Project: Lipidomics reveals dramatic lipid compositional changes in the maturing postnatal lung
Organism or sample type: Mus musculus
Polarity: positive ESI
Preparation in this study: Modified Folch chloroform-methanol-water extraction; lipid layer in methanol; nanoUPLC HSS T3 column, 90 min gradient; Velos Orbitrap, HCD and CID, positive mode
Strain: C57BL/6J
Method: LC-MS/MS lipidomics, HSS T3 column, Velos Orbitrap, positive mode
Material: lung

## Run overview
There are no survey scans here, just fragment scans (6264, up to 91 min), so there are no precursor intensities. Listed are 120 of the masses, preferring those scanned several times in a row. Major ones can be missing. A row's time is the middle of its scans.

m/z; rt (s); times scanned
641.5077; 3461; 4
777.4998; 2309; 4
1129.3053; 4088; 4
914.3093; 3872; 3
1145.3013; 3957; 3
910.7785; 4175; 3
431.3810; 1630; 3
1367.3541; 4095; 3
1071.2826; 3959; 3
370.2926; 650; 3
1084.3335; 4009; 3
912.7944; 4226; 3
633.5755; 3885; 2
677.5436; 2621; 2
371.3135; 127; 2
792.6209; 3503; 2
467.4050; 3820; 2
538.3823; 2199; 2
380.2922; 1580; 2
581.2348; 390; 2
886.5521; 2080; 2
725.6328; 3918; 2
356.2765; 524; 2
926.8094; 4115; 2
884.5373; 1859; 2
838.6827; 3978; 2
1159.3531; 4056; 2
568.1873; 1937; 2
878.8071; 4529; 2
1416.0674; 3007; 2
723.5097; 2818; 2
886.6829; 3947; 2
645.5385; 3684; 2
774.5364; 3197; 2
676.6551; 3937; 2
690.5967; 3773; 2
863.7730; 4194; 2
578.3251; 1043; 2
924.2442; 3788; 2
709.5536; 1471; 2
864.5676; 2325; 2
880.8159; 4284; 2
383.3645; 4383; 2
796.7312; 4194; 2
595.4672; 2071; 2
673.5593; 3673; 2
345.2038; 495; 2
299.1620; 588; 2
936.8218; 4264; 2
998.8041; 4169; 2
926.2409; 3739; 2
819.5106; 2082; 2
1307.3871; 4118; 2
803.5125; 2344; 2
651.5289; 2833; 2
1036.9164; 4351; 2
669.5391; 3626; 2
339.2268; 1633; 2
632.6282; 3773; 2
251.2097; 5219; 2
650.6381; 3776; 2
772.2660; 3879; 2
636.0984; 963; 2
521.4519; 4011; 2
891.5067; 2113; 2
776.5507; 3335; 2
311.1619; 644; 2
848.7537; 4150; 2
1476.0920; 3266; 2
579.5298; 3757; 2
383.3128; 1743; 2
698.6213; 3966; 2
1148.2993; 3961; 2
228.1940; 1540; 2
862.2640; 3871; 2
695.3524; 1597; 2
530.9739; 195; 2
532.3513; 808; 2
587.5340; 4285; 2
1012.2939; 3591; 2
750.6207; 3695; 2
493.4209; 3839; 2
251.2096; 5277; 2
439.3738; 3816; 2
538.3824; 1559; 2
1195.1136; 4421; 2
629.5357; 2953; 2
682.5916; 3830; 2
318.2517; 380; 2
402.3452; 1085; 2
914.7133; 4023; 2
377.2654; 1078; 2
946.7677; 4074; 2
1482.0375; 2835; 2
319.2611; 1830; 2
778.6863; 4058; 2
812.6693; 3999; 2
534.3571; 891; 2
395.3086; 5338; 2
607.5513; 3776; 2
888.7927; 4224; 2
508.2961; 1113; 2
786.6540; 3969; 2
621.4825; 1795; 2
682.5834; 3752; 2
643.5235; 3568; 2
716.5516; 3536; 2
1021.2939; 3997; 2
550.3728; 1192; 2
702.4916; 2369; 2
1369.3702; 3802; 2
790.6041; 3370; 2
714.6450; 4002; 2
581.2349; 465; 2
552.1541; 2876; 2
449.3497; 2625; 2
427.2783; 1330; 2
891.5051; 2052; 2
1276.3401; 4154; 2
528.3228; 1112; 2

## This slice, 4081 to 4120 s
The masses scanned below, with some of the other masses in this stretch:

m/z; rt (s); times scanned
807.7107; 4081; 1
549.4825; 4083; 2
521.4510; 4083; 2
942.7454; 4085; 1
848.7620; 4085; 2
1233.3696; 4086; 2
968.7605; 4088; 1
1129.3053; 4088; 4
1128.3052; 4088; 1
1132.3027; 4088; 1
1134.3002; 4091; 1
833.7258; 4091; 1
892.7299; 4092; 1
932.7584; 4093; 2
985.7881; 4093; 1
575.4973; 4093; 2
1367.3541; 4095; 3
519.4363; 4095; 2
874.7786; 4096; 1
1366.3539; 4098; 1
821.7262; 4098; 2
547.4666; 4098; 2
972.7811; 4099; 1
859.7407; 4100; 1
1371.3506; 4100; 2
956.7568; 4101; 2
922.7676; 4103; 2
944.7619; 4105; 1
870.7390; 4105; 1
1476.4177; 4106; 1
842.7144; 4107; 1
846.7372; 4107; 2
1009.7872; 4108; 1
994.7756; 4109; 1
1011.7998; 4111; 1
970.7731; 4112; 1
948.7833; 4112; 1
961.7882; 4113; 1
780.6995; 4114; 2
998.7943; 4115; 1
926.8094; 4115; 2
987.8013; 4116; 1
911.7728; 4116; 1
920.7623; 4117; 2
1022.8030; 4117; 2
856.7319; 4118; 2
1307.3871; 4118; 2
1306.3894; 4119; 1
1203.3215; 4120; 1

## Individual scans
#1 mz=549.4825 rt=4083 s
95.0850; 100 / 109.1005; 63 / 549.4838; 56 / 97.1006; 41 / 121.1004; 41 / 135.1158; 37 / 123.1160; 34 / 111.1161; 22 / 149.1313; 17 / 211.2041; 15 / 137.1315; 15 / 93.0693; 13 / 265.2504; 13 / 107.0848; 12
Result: Ion formula C35H65O4+; adduct and structure open. Estimated probability 0.99.
Annotated peaks:
93.0693 C7H9+
95.0850 C7H11+
97.1006 C7H13+
107.0848 C8H11+
109.1005 C8H13+
111.1161 C8H15+
121.1004 C9H13+
123.1160 C9H15+
135.1158 C10H15+
137.1315 C10H17+
149.1313 C11H17+
211.2041 C14H27O+
265.2504 C18H33O+
549.4838 precursor

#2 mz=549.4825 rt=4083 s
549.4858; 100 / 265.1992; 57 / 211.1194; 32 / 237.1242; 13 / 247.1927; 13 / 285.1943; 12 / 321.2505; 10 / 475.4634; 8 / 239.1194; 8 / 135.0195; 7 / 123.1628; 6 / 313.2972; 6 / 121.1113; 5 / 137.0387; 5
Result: Ion formula C35H65O4+; adduct and structure open. This scan alone may not settle the call. Much of the strong signal is not assigned to this ion.

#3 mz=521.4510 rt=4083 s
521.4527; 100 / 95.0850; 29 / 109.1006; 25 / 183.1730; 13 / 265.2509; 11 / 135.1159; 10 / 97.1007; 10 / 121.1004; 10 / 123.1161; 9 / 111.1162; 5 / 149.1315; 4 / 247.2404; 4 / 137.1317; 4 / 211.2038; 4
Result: Ion formula C33H61O4+; adduct and structure open. Estimated probability 1.00.
Annotated peaks:
95.0850 C7H11+
97.1007 C7H13+
109.1006 C8H13+
111.1162 C8H15+
121.1004 C9H13+
123.1161 C9H15+
135.1159 C10H15+
137.1317 C10H17+
149.1315 C11H17+
183.1730 C12H23O+
211.2038 C14H27O+
247.2404 C18H31+
265.2509 C18H33O+
521.4527 precursor

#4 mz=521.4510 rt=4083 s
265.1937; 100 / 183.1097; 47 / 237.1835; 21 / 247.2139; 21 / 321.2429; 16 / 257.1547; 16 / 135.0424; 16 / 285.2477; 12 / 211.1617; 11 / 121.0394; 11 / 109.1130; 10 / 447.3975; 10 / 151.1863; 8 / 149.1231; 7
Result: Ion formula C33H61O4+; adduct and structure open. This scan alone may not settle the call.

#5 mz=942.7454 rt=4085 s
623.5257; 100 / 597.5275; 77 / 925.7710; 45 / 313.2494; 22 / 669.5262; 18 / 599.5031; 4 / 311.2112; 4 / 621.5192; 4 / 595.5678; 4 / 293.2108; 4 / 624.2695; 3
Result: Ion formula probably C61H100NO6+. Estimated probability 0.75.
Annotated peaks:
313.2494 C22H33O+
623.5257 C41H69NO3+•
669.5262 C42H71NO5+•

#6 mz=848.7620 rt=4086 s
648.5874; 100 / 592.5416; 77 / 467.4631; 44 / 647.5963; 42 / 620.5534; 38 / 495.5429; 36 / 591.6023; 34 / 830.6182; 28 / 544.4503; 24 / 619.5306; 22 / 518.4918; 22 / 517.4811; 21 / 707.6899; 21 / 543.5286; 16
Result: Ion formula C53H102NO6+; adduct and structure open.

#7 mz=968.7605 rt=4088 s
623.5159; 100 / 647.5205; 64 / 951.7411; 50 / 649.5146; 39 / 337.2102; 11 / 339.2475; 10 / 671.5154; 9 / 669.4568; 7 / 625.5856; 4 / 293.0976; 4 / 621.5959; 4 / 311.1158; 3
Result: C63H102NO6+; most likely C63H98O6 as [M+NH4]+. No structure assigned. This scan alone may not settle the call. Estimated probability 0.71.
Annotated peaks:
621.5959 C44H77O+
623.5159 C45H67O+
625.5856 C43H77O2+
647.5205 C40H71O6+
649.5146 C43H69O4+
951.7411 C63H99O6+ (NH3 lost)

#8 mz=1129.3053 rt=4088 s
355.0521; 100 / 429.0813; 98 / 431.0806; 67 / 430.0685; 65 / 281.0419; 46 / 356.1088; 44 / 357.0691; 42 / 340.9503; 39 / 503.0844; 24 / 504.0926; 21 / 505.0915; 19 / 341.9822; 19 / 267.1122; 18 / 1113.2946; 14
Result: Likely siloxane background ion. This scan alone may not settle the call. Estimated probability 0.93.

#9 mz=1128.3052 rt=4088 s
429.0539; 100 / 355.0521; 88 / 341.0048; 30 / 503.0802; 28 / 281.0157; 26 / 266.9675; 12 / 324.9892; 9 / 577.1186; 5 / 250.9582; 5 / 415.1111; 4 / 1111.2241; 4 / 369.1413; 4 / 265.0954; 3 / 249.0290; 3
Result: Likely siloxane background ion. This scan alone may not settle the call. Estimated probability 0.93.

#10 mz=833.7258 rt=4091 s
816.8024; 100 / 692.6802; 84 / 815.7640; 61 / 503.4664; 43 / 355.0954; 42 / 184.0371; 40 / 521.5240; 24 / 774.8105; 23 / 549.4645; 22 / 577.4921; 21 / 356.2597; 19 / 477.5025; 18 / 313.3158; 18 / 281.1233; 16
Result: Ion formula probably C51H97N2O6+. This ion alone may not settle the call.

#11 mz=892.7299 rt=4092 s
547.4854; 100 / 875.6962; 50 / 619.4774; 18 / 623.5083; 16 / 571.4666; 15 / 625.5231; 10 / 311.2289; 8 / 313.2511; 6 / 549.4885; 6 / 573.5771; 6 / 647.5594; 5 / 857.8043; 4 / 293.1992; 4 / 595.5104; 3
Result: Ion formula probably C57H98NO6+.
Annotated peaks:
313.2511 C22H33O+
547.4854 C39H63O+
571.4666 C37H63O4+
619.4774 C37H65NO6+•
623.5083 C37H69NO6+•

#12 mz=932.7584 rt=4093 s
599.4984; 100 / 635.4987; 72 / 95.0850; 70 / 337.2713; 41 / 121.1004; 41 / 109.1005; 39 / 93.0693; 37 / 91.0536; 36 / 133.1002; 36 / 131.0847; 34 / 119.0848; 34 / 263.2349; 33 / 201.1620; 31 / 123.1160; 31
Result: Level 3: TG 57:9 | C60H98O6 | [M+NH4]+. Sum composition; the individual chains are not resolved.
Annotated peaks:
91.0536 C7H7+
93.0693 C7H9+
95.0850 C7H11+
109.1005 C8H13+
119.0848 C9H11+
121.1004 C9H13+
123.1160 C9H15+
131.0847 C10H11+
133.1002 C10H13+
201.1620 C15H21+
263.2349 C18H31O+
337.2713 C21H37O3+
599.4984 C39H67O4+
635.4987 C42H67O4+

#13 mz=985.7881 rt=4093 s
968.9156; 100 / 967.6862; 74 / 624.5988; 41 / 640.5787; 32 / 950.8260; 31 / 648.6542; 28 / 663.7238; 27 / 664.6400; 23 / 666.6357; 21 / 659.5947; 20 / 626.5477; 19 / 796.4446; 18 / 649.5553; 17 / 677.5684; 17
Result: Ion formula probably C63H105N2O6+. This ion alone may not settle the call.

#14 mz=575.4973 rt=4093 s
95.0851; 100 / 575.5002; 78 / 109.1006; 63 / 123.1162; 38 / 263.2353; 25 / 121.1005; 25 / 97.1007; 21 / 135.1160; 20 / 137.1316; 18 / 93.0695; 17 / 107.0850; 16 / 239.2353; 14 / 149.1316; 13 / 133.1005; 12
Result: C37H67O4+; most likely C37H68O5 as [M+H-H2O]+. No structure assigned. Estimated probability 0.95.
Annotated peaks:
93.0695 C7H9+
95.0851 C7H11+
97.1007 C7H13+
107.0850 C8H11+
109.1006 C8H13+
121.1005 C9H13+
123.1162 C9H15+
133.1005 C10H13+
135.1160 C10H15+
137.1316 C10H17+
149.1316 C11H17+
239.2353 C16H31O+
263.2353 C18H31O+
575.5002 precursor

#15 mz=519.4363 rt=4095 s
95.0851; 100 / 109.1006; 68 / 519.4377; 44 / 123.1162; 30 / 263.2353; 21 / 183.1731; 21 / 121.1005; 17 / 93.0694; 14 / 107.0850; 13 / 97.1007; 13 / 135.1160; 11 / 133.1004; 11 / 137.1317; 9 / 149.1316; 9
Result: Ion formula C33H59O4+; adduct and structure open. Estimated probability 0.94.
Annotated peaks:
93.0694 C7H9+
95.0851 C7H11+
97.1007 C7H13+
107.0850 C8H11+
109.1006 C8H13+
121.1005 C9H13+
123.1162 C9H15+
133.1004 C10H13+
135.1160 C10H15+
137.1317 C10H17+
149.1316 C11H17+
183.1731 C12H23O+
263.2353 C18H31O+
519.4377 precursor

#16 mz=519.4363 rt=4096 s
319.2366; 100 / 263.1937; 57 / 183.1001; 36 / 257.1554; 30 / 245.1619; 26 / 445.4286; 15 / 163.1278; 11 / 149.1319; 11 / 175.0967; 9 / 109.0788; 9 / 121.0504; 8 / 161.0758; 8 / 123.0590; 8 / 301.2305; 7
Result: Ion formula C33H59O4+; adduct and structure open. This scan alone may not settle the call. Much of the strong signal is not assigned to this ion.

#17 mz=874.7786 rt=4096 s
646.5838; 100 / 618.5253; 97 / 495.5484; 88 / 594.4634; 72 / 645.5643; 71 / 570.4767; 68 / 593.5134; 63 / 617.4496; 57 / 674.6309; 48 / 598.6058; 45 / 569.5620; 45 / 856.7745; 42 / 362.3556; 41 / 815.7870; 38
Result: Ion formula C55H104NO6+; adduct and structure open.

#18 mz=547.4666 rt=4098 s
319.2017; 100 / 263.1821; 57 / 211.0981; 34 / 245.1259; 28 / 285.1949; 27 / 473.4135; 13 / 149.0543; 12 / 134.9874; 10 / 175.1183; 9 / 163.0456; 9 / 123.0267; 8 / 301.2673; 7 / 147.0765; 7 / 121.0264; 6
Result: Ion formula C35H63O4+; adduct and structure open. This scan alone may not settle the call. Much of the strong signal is not assigned to this ion.

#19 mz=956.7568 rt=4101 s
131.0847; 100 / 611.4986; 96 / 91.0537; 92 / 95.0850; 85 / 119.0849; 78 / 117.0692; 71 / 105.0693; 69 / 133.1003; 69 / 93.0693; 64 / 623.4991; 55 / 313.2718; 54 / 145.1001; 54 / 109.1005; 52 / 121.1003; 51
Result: Lipid: TG 59:11 (C62H98O6, [M+NH4]+).
Annotated peaks:
91.0537 C7H7+
93.0693 C7H9+
95.0850 C7H11+
105.0693 C8H9+
109.1005 C8H13+
117.0692 C9H9+
119.0849 C9H11+
121.1003 C9H13+
131.0847 C10H11+
133.1003 C10H13+
145.1001 C11H13+
313.2718 C19H37O3+
611.4986 C40H67O4+
623.4991 C41H67O4+

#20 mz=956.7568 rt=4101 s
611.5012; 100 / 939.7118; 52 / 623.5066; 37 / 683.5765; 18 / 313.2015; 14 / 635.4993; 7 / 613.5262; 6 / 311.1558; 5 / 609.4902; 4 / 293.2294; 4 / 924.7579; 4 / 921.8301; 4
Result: Ion formula C62H102NO6+; adduct and structure open. This scan alone may not settle the call. Estimated probability 0.96.
Annotated peaks:
293.2294 C15H33O5+
313.2015 C20H27NO2+•
611.5012 C40H67O4+
623.5066 C37H69NO6+•
635.4993 C42H67O4+

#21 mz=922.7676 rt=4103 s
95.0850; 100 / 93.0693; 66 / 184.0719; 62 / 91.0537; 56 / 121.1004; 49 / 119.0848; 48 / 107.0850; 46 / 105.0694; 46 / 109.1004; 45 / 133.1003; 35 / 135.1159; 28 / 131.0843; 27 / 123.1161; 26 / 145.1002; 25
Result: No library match. No formula scored well. Fragments with one fitting formula: 145.1002 C11H13+, 135.1159 C10H15+, 133.1003 C10H13+, 131.0843 C10H11+, 123.1161 C9H15+, 121.1004 C9H13+, 119.0848 C9H11+, 109.1004 C8H13+, 107.0850 C8H11+, 105.0694 C8H9+, 95.0850 C7H11+, 93.0693 C7H9+, 91.0537 C7H7+.

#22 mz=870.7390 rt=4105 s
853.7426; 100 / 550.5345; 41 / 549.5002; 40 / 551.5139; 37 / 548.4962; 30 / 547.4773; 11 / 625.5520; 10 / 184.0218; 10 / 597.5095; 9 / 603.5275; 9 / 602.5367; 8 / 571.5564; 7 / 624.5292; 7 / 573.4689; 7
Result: Ion formula probably C55H98NO6+. The selected precursor is its M+2 isotope peak.

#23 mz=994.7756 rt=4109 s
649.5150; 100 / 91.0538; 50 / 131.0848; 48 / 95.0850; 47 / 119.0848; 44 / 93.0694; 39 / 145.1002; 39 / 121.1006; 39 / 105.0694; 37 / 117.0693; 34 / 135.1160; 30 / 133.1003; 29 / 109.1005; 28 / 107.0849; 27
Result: triacylglycerol; TG 62:13; C65H100O6; [M+NH4]+. Sum composition; the individual chains are not resolved.
Annotated peaks:
91.0538 C7H7+
93.0694 C7H9+
95.0850 C7H11+
105.0694 C8H9+
107.0849 C8H11+
109.1005 C8H13+
117.0693 C9H9+
119.0848 C9H11+
121.1006 C9H13+
131.0848 C10H11+
133.1003 C10H13+
135.1160 C10H15+
145.1002 C11H13+
649.5150 C43H69O4+

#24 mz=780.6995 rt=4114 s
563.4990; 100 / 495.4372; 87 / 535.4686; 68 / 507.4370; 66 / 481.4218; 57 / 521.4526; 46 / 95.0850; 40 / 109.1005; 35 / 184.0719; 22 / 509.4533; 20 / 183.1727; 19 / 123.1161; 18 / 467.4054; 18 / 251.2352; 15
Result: Level 3: TG 45:1 | C48H90O6 | [M+NH4]+.
Annotated peaks:
95.0850 C7H11+
109.1005 C8H13+
123.1161 C9H15+
183.1727 C12H23O+
251.2352 C17H31O+
467.4054 C29H55O4+
481.4218 C30H57O4+
495.4372 C31H59O4+
507.4370 C32H59O4+
509.4533 C32H61O4+
521.4526 C33H61O4+
535.4686 C34H63O4+
563.4990 C36H67O4+

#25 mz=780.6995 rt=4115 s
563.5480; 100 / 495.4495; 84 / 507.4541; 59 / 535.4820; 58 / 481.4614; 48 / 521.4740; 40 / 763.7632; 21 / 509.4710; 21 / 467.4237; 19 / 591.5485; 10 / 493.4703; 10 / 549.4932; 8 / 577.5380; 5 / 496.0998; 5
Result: Ion formula probably C48H94NO6+.

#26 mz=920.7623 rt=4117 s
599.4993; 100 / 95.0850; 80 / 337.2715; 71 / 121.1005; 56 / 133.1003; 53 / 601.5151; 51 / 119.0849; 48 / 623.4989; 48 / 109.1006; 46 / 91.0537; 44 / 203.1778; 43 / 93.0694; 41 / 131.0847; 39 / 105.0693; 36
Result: [M+NH4]+ of TG 56:8, C59H98O6 (rule-based lipid annotation). Only the total of carbons and double bonds is known.
Annotated peaks:
91.0537 C7H7+
93.0694 C7H9+
95.0850 C7H11+
105.0693 C8H9+
109.1006 C8H13+
119.0849 C9H11+
121.1005 C9H13+
131.0847 C10H11+
133.1003 C10H13+
203.1778 C15H23+
337.2715 C21H37O3+
599.4993 C39H67O4+
601.5151 C39H69O4+
623.4989 C41H67O4+

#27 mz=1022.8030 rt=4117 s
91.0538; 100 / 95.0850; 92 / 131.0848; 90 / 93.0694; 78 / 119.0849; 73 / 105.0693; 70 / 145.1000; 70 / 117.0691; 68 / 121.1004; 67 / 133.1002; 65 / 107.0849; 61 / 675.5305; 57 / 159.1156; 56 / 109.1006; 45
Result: Ion formula C67H108NO6+; adduct and structure open. Estimated probability 0.99.
Annotated peaks:
91.0538 C7H7+
93.0694 C7H9+
95.0850 C7H11+
105.0693 C8H9+
107.0849 C8H11+
109.1006 C8H13+
117.0691 C9H9+
119.0849 C9H11+
121.1004 C9H13+
131.0848 C10H11+
133.1002 C10H13+
145.1000 C11H13+
159.1156 C12H15+
675.5305 C45H71O4+

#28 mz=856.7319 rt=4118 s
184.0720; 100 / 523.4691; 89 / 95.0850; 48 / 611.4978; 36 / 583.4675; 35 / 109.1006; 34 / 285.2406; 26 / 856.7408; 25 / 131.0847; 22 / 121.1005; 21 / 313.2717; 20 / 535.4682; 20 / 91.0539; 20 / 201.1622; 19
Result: triacylglycerol; TG 51:5; C54H94O6; [M+NH4]+. Sum composition; the individual chains are not resolved.
Annotated peaks:
91.0539 C7H7+
95.0850 C7H11+
109.1006 C8H13+
121.1005 C9H13+
131.0847 C10H11+
201.1622 C15H21+
285.2406 C17H33O3+
313.2717 C19H37O3+
523.4691 C33H63O4+
535.4682 C34H63O4+
583.4675 C38H63O4+
611.4978 C40H67O4+
856.7408 precursor

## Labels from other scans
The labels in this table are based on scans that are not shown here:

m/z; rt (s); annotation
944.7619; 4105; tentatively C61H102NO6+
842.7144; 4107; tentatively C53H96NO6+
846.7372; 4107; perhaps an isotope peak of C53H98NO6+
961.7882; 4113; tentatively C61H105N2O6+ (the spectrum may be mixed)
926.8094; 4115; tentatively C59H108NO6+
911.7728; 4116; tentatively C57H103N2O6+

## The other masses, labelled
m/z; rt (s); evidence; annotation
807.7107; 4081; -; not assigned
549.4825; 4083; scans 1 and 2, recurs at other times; C35H65O4+ (perhaps background, or a peak's tail)
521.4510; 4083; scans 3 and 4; C33H61O4+
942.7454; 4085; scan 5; tentatively C61H100NO6+
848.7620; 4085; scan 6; probably C53H102NO6+
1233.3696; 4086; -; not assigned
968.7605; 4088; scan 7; probably C63H98O6 [M+NH4]+
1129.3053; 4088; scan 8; probably a siloxane background ion
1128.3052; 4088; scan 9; probably a siloxane background ion
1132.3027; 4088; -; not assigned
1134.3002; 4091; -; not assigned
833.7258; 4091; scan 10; tentatively C51H97N2O6+
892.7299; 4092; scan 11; tentatively C57H98NO6+
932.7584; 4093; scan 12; TG 57:9, C60H98O6 [M+NH4]+
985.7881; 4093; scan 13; tentatively C63H105N2O6+
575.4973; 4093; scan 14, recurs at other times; probably C37H68O5 [M+H-H2O]+ (perhaps background, or a peak's tail)
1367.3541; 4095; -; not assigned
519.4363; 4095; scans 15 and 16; C33H59O4+
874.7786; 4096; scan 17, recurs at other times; probably C55H104NO6+ (perhaps background, or a peak's tail)
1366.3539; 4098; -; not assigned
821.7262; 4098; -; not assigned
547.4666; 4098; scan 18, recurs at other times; probably C35H63O4+ (the spectrum may be mixed) (perhaps background, or a peak's tail)
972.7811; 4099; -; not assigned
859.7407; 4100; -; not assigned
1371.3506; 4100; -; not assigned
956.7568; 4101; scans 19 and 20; TG 59:11, C62H98O6 [M+NH4]+
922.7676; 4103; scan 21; not assigned
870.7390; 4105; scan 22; perhaps an isotope peak of C55H98NO6+
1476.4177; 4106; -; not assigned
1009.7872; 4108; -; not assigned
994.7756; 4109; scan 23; TG 62:13, C65H100O6 [M+NH4]+
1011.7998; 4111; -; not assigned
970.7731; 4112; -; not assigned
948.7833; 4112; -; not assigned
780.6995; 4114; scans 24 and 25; TG 45:1, C48H90O6 [M+NH4]+
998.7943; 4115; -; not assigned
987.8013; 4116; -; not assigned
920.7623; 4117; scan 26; TG 56:8, C59H98O6 [M+NH4]+
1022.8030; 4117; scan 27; C67H108NO6+
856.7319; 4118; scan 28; TG 51:5, C54H94O6 [M+NH4]+
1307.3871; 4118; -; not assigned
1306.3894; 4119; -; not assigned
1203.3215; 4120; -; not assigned